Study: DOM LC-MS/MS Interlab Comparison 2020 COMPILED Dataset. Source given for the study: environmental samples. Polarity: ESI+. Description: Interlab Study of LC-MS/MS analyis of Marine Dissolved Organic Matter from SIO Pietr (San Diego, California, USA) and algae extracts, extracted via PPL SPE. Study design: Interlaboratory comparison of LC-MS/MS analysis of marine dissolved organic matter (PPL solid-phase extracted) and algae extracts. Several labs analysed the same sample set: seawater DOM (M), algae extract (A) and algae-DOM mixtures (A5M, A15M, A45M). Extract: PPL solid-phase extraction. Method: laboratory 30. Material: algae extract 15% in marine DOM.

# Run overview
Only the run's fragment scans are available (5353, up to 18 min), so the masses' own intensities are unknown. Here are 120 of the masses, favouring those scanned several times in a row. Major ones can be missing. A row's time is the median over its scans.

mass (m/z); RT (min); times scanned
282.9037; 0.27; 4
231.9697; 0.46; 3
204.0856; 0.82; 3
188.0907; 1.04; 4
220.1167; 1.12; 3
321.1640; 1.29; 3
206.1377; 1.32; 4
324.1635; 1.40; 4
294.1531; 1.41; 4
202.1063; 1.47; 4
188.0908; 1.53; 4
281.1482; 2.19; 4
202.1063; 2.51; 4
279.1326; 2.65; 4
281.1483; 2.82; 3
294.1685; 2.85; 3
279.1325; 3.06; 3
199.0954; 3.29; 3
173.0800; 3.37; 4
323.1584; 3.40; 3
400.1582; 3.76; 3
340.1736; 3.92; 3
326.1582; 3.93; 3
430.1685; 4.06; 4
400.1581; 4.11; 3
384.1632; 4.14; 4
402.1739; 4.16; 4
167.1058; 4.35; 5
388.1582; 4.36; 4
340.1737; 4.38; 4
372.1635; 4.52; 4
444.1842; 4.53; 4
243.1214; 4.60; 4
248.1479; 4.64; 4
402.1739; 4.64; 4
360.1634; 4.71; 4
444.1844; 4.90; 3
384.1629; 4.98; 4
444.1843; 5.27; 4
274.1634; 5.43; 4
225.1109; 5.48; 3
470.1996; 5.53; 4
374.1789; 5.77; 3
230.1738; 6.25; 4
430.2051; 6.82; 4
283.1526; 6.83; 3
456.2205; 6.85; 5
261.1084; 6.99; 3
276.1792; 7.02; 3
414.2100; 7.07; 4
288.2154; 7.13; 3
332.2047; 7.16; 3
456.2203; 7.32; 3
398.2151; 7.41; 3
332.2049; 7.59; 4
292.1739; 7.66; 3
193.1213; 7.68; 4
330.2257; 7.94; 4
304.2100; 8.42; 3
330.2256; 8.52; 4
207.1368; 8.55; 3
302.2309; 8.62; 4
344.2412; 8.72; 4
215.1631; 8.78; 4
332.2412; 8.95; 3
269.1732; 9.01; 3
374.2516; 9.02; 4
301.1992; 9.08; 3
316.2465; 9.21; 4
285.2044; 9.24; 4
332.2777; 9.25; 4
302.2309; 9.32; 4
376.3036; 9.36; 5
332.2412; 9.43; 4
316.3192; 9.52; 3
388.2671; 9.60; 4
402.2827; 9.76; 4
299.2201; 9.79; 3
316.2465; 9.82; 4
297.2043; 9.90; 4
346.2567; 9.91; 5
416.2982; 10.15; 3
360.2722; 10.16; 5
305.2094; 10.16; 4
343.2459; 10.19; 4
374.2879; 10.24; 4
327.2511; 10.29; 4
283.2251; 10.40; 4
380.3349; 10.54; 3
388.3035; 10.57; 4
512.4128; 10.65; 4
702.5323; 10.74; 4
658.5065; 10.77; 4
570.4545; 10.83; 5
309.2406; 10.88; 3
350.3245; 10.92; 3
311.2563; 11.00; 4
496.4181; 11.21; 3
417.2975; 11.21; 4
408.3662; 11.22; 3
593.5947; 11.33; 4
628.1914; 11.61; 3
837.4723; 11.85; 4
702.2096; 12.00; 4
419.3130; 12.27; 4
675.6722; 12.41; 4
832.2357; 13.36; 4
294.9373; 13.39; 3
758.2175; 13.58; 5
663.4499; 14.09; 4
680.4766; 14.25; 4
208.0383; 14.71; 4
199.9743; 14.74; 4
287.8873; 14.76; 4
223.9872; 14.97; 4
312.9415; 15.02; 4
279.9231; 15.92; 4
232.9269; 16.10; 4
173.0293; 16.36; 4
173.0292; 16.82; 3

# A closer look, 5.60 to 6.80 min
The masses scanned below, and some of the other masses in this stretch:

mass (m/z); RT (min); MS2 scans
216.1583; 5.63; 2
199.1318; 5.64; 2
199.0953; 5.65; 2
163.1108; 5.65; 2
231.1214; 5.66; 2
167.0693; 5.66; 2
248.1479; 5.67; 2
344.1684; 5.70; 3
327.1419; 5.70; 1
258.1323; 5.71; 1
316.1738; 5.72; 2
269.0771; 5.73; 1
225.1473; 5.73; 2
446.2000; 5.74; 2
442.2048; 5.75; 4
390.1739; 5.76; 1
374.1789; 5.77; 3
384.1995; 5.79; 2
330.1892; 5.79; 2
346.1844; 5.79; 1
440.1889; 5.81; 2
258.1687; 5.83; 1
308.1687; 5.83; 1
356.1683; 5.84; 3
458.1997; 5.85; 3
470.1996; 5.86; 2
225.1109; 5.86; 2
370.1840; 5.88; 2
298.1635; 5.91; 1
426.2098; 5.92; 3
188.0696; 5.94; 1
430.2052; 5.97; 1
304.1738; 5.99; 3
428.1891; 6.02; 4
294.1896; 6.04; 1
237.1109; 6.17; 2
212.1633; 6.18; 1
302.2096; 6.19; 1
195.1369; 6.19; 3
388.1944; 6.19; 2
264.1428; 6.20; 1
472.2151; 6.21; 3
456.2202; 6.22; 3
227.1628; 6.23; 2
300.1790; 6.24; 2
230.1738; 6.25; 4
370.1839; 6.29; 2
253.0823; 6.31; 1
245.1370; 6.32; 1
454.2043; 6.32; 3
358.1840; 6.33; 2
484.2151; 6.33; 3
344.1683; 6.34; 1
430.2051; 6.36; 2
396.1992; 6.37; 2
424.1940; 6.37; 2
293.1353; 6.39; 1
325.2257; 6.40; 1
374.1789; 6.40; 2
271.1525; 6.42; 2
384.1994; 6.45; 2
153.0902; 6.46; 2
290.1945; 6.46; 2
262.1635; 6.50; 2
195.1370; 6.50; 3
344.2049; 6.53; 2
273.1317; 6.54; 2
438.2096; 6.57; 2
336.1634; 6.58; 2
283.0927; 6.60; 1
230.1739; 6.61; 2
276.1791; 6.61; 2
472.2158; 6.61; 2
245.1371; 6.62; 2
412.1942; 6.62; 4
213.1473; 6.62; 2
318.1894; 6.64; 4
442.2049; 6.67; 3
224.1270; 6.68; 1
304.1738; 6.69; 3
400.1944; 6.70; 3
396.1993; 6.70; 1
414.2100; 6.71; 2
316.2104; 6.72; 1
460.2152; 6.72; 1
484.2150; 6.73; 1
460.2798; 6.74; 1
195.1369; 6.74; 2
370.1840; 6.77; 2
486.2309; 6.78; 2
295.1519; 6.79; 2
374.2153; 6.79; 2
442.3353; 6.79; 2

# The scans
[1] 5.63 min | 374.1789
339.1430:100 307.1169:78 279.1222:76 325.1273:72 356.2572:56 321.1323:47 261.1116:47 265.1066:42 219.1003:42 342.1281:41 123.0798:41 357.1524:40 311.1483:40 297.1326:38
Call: C17H28NO8+; most likely C17H24O8 as [M+NH4]+. No structure assigned.

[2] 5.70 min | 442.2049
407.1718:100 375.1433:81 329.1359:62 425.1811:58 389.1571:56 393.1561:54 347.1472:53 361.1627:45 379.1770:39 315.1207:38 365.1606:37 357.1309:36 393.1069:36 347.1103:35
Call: C21H32NO9+; most likely C21H28O9 as [M+NH4]+. No structure assigned.

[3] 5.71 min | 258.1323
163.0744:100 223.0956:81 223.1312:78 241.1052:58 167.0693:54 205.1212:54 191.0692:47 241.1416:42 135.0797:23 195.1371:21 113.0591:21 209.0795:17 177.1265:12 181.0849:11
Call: C12H20NO5+; most likely C12H16O5 as [M+NH4]+. No structure assigned.
Peak assignments:
113.0591 C6H9O2+ loss of C6H11NO3
135.0797 C9H11O+ loss of C3H9NO4
163.0744 C10H11O2+
167.0693 C9H11O3+ loss of C3H9NO2
181.0849 C10H13O3+ loss of C2H7NO2
191.0692 C11H11O3+
209.0795 C11H13O4+
223.0956 C12H15O4+ loss of H2O + NH3
241.1052 C12H17O5+ loss of NH3

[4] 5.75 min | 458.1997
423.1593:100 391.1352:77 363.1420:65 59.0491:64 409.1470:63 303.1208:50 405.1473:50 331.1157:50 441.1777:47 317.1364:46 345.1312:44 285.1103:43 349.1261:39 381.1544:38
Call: C21H32NO10+; most likely C21H28O10 as [M+NH4]+. No structure assigned.
Peak assignments:
59.0491 C3H7O+
317.1364 C18H21O5+
331.1157 C18H19O6+
345.1312 C19H21O6+
349.1261 C18H21O7+
363.1420 C19H23O7+
409.1470 C20H25O9+

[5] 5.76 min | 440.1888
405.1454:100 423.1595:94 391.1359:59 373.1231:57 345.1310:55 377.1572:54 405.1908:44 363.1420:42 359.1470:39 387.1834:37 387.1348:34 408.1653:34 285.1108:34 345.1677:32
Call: C21H30NO9+; most likely C21H26O9 as [M+NH4]+. No structure assigned.
Peak assignments:
345.1310 C19H21O6+
345.1677 C20H25O5+ loss of CH5NO4
359.1470 C20H23O6+
363.1420 C19H23O7+ loss of C2H7NO2
377.1572 C20H25O7+ loss of CH5NO2
391.1359 C20H23O8+

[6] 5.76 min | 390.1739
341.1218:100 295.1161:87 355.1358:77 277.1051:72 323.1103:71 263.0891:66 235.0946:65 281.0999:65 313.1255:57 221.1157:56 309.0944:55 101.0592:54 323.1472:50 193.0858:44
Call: The ion is C17H28NO9+.
Peak assignments:
101.0592 C5H9O2+
193.0858 C11H13O3+ loss of C6H15NO6
221.1157 C13H17O3+ loss of C4H11NO6
263.0891 C14H15O5+
277.1051 C15H17O5+
281.0999 C14H17O6+
295.1161 C15H19O6+
309.0944 C15H17O7+
313.1255 C15H21O7+ loss of C2H7NO2
323.1103 C16H19O7+
341.1218 C16H21O8+
355.1358 C17H23O8+ loss of H2O + NH3

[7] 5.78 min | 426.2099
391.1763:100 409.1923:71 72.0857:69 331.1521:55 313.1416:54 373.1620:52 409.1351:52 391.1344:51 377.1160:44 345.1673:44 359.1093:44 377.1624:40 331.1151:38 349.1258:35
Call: The ion is C21H32NO8+. Another ion of the same compound would help confirm this.

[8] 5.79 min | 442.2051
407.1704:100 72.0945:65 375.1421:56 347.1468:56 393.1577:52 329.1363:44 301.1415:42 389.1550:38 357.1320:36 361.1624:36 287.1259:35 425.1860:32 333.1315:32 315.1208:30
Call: C21H32NO9+; most likely C21H28O9 as [M+NH4]+. No structure assigned. A better scan would help confirm this.
Peak assignments:
301.1415 C18H21O4+
315.1208 C18H19O5+
329.1363 C19H21O5+
333.1315 C18H21O6+
347.1468 C19H23O6+
357.1320 C20H21O6+
361.1624 C20H25O6+
375.1421 C20H23O7+

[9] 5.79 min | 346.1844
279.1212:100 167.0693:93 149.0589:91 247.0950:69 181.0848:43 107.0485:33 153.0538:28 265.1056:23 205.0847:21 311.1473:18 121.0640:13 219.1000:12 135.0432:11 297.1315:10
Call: C16H28NO7+; most likely C16H24O7 as [M+NH4]+. No structure assigned.
Peak assignments:
107.0485 C7H7O+
121.0640 C8H9O+
135.0432 C8H7O2+
149.0589 C9H9O2+
153.0538 C8H9O3+ loss of C8H19NO4
167.0693 C9H11O3+ loss of C7H17NO4
181.0848 C10H13O3+ loss of C6H15NO4
219.1000 C13H15O3+
247.0950 C14H15O4+
265.1056 C14H17O5+
279.1212 C15H19O5+
297.1315 C15H21O6+
311.1473 C16H23O6+ loss of H2O + NH3

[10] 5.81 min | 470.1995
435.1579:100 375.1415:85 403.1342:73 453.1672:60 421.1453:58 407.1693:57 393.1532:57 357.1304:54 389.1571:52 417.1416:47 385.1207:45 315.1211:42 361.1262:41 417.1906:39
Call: C22H32NO10+; most likely C22H28O10 as [M+NH4]+. No structure assigned.

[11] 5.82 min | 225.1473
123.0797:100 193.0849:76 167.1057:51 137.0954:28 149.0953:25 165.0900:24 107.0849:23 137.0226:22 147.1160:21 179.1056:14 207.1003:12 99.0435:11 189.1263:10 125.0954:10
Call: C13H21O3+; most likely C13H20O3 as [M+H]+. No structure assigned.
Peak assignments:
99.0435 C5H7O2+ loss of C8H14O
107.0849 C8H11+ loss of C5H10O3
123.0797 C8H11O+ loss of C5H10O2
125.0954 C8H13O+ loss of C5H8O2
137.0954 C9H13O+ loss of C4H8O2
147.1160 C11H15+ loss of C2H6O3
149.0953 C10H13O+ loss of C3H8O2
165.0900 C10H13O2+ loss of C3H8O
167.1057 C10H15O2+ loss of C3H6O
179.1056 C11H15O2+ loss of C2H6O
189.1263 C13H17O+ loss of 2 H2O

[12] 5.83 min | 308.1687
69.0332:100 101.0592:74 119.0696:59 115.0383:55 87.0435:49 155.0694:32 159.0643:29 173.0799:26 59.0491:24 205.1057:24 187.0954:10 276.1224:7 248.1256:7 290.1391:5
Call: C13H26NO7+; most likely C13H22O7 as [M+NH4]+. No structure assigned. Class: Carboxylic acids and derivatives.
Peak assignments:
59.0491 C3H7O+
69.0332 C4H5O+
87.0435 C4H7O2+
101.0592 C5H9O2+
115.0383 C5H7O3+ loss of C8H19NO4
119.0696 C5H11O3+ loss of C8H15NO4
155.0694 C8H11O3+
159.0643 C7H11O4+ loss of C6H15NO3
173.0799 C8H13O4+ loss of C5H13NO3
187.0954 C9H15O4+ loss of C4H11NO3
205.1057 C9H17O5+ loss of C4H9NO2
Ranked candidates for C13H22O7 [M+NH4]+:
COC(=O)CC(C)OC(=O)CC(C)OC(=O)CC(C)O 46%
none of these 54%

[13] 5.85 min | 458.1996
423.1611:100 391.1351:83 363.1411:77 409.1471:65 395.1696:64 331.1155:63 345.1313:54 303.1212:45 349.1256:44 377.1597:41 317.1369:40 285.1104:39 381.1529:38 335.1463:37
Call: C21H32NO10+; most likely C21H28O10 as [M+NH4]+. No structure assigned.
Peak assignments:
317.1369 C18H21O5+
331.1155 C18H19O6+
335.1463 C18H23O6+ loss of C3H9NO4
345.1313 C19H21O6+
349.1256 C18H21O7+
363.1411 C19H23O7+
381.1529 C19H25O8+ loss of C2H7NO2
409.1471 C20H25O9+

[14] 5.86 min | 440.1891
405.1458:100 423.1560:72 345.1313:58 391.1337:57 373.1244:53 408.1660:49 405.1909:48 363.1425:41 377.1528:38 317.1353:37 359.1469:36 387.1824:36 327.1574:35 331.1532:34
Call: Tentative composition C21H30NO9+. Another ion of the same compound would help confirm this.

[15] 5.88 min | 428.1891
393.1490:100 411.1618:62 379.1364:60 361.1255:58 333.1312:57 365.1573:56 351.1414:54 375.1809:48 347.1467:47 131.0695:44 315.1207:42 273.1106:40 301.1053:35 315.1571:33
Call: C20H30NO9+; most likely C20H26O9 as [M+NH4]+. No structure assigned.
Peak assignments:
131.0695 C6H11O3+
301.1053 C17H17O5+
315.1207 C18H19O5+
315.1571 C19H23O4+
333.1312 C18H21O6+
347.1467 C19H23O6+
351.1414 C18H23O7+ loss of C2H7NO2
361.1255 C19H21O7+
365.1573 C19H25O7+ loss of CH5NO2
379.1364 C19H23O8+
411.1618 C20H27O9+ loss of NH3

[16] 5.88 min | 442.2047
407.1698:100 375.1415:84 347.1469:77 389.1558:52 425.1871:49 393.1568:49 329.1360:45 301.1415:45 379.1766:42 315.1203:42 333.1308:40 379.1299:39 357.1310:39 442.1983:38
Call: C21H32NO9+; most likely C21H28O9 as [M+NH4]+. No structure assigned.

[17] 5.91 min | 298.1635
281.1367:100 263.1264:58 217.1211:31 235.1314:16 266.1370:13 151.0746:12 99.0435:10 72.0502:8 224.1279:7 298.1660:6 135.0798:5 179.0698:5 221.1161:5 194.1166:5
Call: The ion is C15H24NO5+.
Peak assignments:
99.0435 C5H7O2+ loss of C10H17NO3
135.0798 C9H11O+ loss of C6H13NO4
151.0746 C9H11O2+ loss of C6H13NO3
179.0698 C10H11O3+ loss of C5H13NO2
194.1166 C11H16NO2+ loss of C4H8O3
217.1211 C14H17O2+
221.1161 C13H17O3+ loss of C2H7NO2
235.1314 C14H19O3+ loss of CH5NO2
263.1264 C15H19O4+ loss of H2O + NH3
266.1370 C14H20NO4+ loss of CH4O
281.1367 C15H21O5+ loss of NH3
298.1660 C15H24NO5+ (precursor)

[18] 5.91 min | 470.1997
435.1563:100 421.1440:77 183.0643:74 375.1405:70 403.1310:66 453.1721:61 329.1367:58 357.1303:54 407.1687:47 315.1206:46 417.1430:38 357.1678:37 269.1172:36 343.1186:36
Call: C22H32NO10+; most likely C22H28O10 as [M+NH4]+. No structure assigned.
Peak assignments:
183.0643 C9H11O4+
329.1367 C19H21O5+
357.1303 C20H21O6+
357.1678 C21H25O5+
407.1687 C21H27O8+ loss of CH5NO2
453.1721 C22H29O10+ loss of NH3

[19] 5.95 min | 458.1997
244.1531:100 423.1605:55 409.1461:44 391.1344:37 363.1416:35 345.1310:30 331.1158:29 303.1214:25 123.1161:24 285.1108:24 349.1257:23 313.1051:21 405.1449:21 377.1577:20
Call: Tentative composition C21H32NO10+.
Peak assignments:
123.1161 C9H15+
244.1531 C12H22NO4+
313.1051 C18H17O5+
331.1158 C18H19O6+
345.1310 C19H21O6+
349.1257 C18H21O7+
363.1416 C19H23O7+
377.1577 C20H25O7+
409.1461 C20H25O9+

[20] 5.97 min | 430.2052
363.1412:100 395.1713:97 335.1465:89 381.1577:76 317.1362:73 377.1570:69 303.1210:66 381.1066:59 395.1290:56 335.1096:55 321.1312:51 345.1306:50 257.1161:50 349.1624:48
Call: C20H32NO9+; most likely C20H28O9 as [M+NH4]+. No structure assigned.
Peak assignments:
303.1210 C17H19O5+
317.1362 C18H21O5+
321.1312 C17H21O6+
335.1096 C17H19O7+
335.1465 C18H23O6+
345.1306 C19H21O6+
349.1624 C19H25O6+
363.1412 C19H23O7+
377.1570 C20H25O7+ loss of 2 H2O + NH3

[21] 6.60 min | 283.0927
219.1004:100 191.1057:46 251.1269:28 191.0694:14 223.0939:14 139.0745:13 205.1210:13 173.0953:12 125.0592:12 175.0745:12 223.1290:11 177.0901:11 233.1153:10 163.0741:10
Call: The ion is C12H20KO5+. Another ion of the same compound would help confirm this.

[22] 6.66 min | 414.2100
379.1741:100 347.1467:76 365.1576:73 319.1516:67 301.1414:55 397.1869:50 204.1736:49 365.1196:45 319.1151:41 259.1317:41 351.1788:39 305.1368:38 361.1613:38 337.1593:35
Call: The ion is C20H32NO8+.
Peak assignments:
204.1736 C14H22N+
301.1414 C18H21O4+
305.1368 C17H21O5+
319.1151 C17H19O6+
319.1516 C18H23O5+
347.1467 C19H23O6+
351.1788 C19H27O6+ loss of CH5NO2
365.1576 C19H25O7+

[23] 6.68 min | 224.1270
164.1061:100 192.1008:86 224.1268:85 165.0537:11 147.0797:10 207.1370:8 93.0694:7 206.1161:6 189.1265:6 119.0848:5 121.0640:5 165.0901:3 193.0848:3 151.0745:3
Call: The ion is C12H18NO3+.
Peak assignments:
93.0694 C7H9+ loss of C5H9NO3
119.0848 C9H11+ loss of C3H7NO3
121.0640 C8H9O+ loss of C4H9NO2
147.0797 C10H11O+ loss of C2H7NO2
164.1061 C10H14NO+ loss of C2H4O2
165.0537 C9H9O3+ loss of C3H9N
192.1008 C11H14NO2+ loss of CH4O
206.1161 C12H16NO2+ loss of H2O
224.1268 C12H18NO3+ (precursor)

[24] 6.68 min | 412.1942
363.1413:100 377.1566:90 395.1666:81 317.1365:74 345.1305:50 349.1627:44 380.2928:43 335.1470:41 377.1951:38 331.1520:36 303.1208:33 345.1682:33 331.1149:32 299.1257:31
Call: C20H30NO8+; most likely C20H26O8 as [M+NH4]+. No structure assigned.
Peak assignments:
299.1257 C18H19O4+
303.1208 C17H19O5+
317.1365 C18H21O5+
331.1149 C18H19O6+
331.1520 C19H23O5+
335.1470 C18H23O6+ loss of C2H7NO2
345.1305 C19H21O6+
349.1627 C19H25O6+ loss of CH5NO2
363.1413 C19H23O7+
377.1566 C20H25O7+ loss of H2O + NH3
395.1666 C20H27O8+ loss of NH3

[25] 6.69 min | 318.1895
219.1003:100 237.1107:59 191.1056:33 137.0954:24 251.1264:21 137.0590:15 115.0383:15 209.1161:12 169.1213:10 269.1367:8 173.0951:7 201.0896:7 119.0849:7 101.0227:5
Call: C15H28NO6+; most likely C15H24O6 as [M+NH4]+. No structure assigned.
Peak assignments:
101.0227 C4H5O3+
115.0383 C5H7O3+
119.0849 C9H11+
137.0590 C8H9O2+
137.0954 C9H13O+ loss of C6H15NO5
169.1213 C10H17O2+ loss of C5H11NO4
173.0951 C12H13O+
191.1056 C12H15O2+
201.0896 C13H13O2+
209.1161 C12H17O3+
219.1003 C13H15O3+
237.1107 C13H17O4+
251.1264 C14H19O4+
269.1367 C14H21O5+

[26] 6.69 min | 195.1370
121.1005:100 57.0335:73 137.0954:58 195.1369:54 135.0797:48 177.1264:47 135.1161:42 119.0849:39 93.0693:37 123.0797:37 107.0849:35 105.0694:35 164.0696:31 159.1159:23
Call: The ion is C12H19O2+.
Peak assignments:
57.0335 C3H5O+ loss of C9H14O
93.0693 C7H9+ loss of C5H10O2
105.0694 C8H9+ loss of C4H10O2
107.0849 C8H11+ loss of C4H8O2
119.0849 C9H11+ loss of C3H8O2
121.1005 C9H13+ loss of C3H6O2
123.0797 C8H11O+ loss of C4H8O
135.0797 C9H11O+ loss of C3H8O
135.1161 C10H15+ loss of C2H4O2
137.0954 C9H13O+ loss of C3H6O
159.1159 C12H15+ loss of 2 H2O
177.1264 C12H17O+ loss of H2O
195.1369 C12H19O2+ (precursor)

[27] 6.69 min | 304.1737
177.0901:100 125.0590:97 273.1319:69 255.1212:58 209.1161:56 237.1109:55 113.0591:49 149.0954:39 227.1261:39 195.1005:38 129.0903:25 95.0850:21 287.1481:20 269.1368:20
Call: C14H26NO6+; most likely C14H22O6 as [M+NH4]+. No structure assigned.
Peak assignments:
95.0850 C7H11+
113.0591 C6H9O2+ loss of C8H17NO4
125.0590 C7H9O2+ loss of C7H17NO4
129.0903 C7H13O2+ loss of C7H13NO4
149.0954 C10H13O+
177.0901 C11H13O2+
195.1005 C11H15O3+
209.1161 C12H17O3+
227.1261 C12H19O4+ loss of C2H7NO2
237.1109 C13H17O4+
255.1212 C13H19O5+
269.1368 C14H21O5+ loss of H2O + NH3
273.1319 C13H21O6+ loss of CH5N
287.1481 C14H23O6+ loss of NH3

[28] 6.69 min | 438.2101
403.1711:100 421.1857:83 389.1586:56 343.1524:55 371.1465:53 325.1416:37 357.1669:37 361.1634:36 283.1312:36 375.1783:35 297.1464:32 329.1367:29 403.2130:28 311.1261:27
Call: C22H32NO8+; most likely C22H28O8 as [M+NH4]+. No structure assigned.
Peak assignments:
297.1464 C19H21O3+
311.1261 C19H19O4+
325.1416 C20H21O4+
329.1367 C19H21O5+
343.1524 C20H23O5+
357.1669 C21H25O5+
361.1634 C20H25O6+ loss of C2H7NO2
371.1465 C21H23O6+
375.1783 C21H27O6+ loss of CH5NO2

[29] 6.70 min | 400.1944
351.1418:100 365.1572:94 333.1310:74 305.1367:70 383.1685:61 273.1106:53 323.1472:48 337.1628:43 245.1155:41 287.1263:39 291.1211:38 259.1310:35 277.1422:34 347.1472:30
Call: C19H30NO8+; most likely C19H26O8 as [M+NH4]+. No structure assigned.
Peak assignments:
259.1310 C16H19O3+
273.1106 C16H17O4+
277.1422 C16H21O4+ loss of C3H9NO4
287.1263 C17H19O4+
291.1211 C16H19O5+
305.1367 C17H21O5+
323.1472 C17H23O6+ loss of C2H7NO2
333.1310 C18H21O6+
337.1628 C18H25O6+ loss of CH5NO2
347.1472 C19H23O6+ loss of 2 H2O + NH3
351.1418 C18H23O7+
365.1572 C19H25O7+ loss of H2O + NH3
383.1685 C19H27O8+ loss of NH3

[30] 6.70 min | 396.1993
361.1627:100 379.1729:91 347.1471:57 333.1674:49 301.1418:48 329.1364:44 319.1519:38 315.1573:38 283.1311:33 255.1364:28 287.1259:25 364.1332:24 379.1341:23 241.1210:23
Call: The ion is C20H30NO7+.
Peak assignments:
255.1364 C17H19O2+
283.1311 C18H19O3+
287.1259 C17H19O4+
301.1418 C18H21O4+
315.1573 C19H23O4+
319.1519 C18H23O5+ loss of C2H7NO2
329.1364 C19H21O5+
333.1674 C19H25O5+ loss of CH5NO2
347.1471 C19H23O6+
361.1627 C20H25O6+ loss of H2O + NH3
379.1729 C20H27O7+ loss of NH3

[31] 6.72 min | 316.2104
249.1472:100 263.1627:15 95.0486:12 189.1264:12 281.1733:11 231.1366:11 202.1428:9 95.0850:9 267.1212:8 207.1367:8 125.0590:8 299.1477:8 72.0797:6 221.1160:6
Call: C16H30NO5+; most likely C16H26O5 as [M+NH4]+. No structure assigned.
Peak assignments:
95.0486 C6H7O+
95.0850 C7H11+
125.0590 C7H9O2+ loss of C9H21NO3
189.1264 C13H17O+
202.1428 C10H20NO3+ loss of C6H10O2
207.1367 C13H19O2+
221.1160 C13H17O3+
231.1366 C15H19O2+
249.1472 C15H21O3+
263.1627 C16H23O3+ loss of 2 H2O + NH3
281.1733 C16H25O4+ loss of H2O + NH3

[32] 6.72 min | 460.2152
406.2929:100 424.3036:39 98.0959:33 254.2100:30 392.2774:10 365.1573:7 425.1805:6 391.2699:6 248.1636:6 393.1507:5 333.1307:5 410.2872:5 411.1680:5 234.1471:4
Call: Tentative composition C21H34NO10+. A better scan would help confirm this.

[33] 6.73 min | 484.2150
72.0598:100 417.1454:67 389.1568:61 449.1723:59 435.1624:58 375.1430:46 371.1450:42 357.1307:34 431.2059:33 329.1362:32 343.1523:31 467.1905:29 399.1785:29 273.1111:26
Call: C23H34NO10+; most likely C23H30O10 as [M+NH4]+. No structure assigned.

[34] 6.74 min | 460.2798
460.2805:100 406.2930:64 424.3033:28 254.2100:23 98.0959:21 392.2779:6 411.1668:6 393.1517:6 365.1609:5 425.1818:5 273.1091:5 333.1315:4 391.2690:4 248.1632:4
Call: Neutral losses: HCl to 424.3033. Small ions: 98.0959 C6H12N+. No confident formula. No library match.

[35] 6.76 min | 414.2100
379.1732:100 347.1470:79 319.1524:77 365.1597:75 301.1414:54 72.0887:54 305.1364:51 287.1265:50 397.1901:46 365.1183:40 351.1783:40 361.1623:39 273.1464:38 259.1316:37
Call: C20H32NO8+; most likely C20H28O8 as [M+NH4]+. No structure assigned.
Peak assignments:
273.1464 C17H21O3+
287.1265 C17H19O4+
301.1414 C18H21O4+
305.1364 C17H21O5+
319.1524 C18H23O5+
347.1470 C19H23O6+
351.1783 C19H27O6+ loss of CH5NO2
361.1623 C20H25O6+ loss of 2 H2O + NH3
379.1732 C20H27O7+ loss of H2O + NH3

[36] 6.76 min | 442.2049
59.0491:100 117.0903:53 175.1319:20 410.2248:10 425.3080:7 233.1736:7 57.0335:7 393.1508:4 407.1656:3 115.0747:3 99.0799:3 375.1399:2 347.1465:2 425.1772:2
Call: C21H32NO9+; most likely C21H28O9 as [M+NH4]+. No structure assigned.
Peak assignments:
57.0335 C3H5O+
59.0491 C3H7O+
117.0903 C6H13O2+
175.1319 C9H19O3+
233.1736 C12H25O4+

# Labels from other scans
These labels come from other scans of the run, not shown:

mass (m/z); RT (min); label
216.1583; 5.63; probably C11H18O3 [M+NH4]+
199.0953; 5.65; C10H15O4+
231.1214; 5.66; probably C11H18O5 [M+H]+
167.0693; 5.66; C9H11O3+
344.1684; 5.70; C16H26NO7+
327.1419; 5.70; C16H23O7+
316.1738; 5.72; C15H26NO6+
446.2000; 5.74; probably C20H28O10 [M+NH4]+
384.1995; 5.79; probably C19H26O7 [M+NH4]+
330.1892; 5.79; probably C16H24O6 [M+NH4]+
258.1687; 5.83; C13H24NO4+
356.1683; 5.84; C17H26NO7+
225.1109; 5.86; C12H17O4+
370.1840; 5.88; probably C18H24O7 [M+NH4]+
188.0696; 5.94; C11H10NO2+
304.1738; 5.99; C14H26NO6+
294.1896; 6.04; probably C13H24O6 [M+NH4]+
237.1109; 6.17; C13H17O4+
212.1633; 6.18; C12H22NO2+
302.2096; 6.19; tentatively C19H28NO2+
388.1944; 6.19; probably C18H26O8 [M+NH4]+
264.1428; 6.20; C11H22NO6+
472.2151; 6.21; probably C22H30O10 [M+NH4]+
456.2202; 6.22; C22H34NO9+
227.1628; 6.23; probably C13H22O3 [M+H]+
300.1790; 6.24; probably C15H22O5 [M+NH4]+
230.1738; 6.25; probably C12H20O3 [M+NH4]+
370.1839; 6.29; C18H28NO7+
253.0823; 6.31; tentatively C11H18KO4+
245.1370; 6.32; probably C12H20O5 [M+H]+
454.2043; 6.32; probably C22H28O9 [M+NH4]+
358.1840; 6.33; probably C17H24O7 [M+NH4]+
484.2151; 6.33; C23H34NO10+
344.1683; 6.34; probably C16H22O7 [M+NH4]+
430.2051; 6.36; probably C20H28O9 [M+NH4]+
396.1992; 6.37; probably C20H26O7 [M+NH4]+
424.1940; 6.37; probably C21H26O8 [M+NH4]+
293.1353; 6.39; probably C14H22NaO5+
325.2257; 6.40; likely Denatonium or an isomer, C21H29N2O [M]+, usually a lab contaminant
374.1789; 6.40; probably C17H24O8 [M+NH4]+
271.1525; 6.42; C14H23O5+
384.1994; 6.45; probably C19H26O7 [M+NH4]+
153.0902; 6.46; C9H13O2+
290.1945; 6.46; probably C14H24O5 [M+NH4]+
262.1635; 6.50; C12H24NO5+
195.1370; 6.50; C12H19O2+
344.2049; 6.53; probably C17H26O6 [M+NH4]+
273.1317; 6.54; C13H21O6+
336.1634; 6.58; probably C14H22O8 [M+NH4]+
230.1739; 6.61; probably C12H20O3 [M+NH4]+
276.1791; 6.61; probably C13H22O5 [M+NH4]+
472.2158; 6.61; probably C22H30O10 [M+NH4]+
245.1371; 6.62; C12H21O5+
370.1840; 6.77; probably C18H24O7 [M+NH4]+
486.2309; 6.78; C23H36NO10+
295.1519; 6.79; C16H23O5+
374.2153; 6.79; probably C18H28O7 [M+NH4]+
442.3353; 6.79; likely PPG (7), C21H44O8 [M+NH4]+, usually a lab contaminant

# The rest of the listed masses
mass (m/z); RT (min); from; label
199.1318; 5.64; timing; probably [M+H]+ of the molecule that gives 216.1583 (C11H18O3)
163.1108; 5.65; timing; probably [M+H-2H2O]+ of the molecule that gives 216.1583 (C11H18O3)
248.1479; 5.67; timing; probably [M+NH4]+ of the molecule that gives 231.1214 (C11H18O5)
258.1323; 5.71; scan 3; probably C12H16O5 [M+NH4]+
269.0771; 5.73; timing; probably [M+K]+ of the molecule that gives 231.1214 (C11H18O5)
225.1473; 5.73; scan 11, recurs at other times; probably C13H20O3 [M+H]+ (perhaps background, or a peak's tail)
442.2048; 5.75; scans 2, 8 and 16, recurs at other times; probably C21H28O9 [M+NH4]+ (perhaps background, or a peak's tail)
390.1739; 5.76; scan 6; C17H28NO9+
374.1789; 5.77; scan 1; probably C17H24O8 [M+NH4]+
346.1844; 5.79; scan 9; probably C16H24O7 [M+NH4]+
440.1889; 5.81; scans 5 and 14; probably C21H26O9 [M+NH4]+
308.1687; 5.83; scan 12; probably C13H22O7 [M+NH4]+
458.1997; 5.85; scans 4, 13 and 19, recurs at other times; probably C21H28O10 [M+NH4]+ (perhaps background, or a peak's tail)
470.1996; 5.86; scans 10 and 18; probably C22H28O10 [M+NH4]+
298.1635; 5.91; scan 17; C15H24NO5+
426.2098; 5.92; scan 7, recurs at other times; probably C21H32NO8+ (perhaps background, or a peak's tail)
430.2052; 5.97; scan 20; probably C20H28O9 [M+NH4]+
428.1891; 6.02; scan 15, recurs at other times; probably C20H26O9 [M+NH4]+ (perhaps background, or a peak's tail)
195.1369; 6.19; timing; probably [M+H-H2O]+ of the molecule that gives 230.1738 (C12H20O3)
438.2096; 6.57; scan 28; probably C22H28O8 [M+NH4]+
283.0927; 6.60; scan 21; probably C12H20KO5+
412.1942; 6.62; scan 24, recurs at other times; probably C20H26O8 [M+NH4]+ (perhaps background, or a peak's tail)
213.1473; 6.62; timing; probably [M+H]+ of the molecule that gives 230.1739 (C12H20O3)
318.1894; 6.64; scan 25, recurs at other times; probably C15H24O6 [M+NH4]+ (perhaps background, or a peak's tail)
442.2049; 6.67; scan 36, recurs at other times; probably C21H28O9 [M+NH4]+ (perhaps background, or a peak's tail)
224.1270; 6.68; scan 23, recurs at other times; C12H18NO3+ (perhaps background, or a peak's tail)
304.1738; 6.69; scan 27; probably C14H22O6 [M+NH4]+
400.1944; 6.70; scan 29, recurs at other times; probably C19H26O8 [M+NH4]+ (perhaps background, or a peak's tail)
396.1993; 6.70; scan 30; C20H30NO7+
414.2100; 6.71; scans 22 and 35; probably C20H28O8 [M+NH4]+
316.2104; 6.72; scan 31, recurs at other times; probably C16H26O5 [M+NH4]+ (perhaps background, or a peak's tail)
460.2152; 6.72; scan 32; tentatively C21H34NO10+
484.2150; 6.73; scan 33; probably C23H30O10 [M+NH4]+
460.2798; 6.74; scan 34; not assigned
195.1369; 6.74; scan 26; C12H19O2+

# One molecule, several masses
- At 5.63 min, 3 masses probably come from one molecule, C11H18O3: 216.1583 [M+NH4]+, 199.1318 [M+H]+ and 163.1108 [M+H-2H2O]+.
- At 5.66 min, 3 masses probably come from one molecule, C11H18O5: 231.1214 [M+H]+, 248.1479 [M+NH4]+ and 269.0771 [M+K]+.
- At 6.25 min, 2 masses probably come from one molecule, C12H20O3: 230.1738 [M+NH4]+ and 195.1369 [M+H-H2O]+.
- At 6.61 min, 2 masses probably come from one molecule, C12H20O3: 230.1739 [M+NH4]+ and 213.1473 [M+H]+.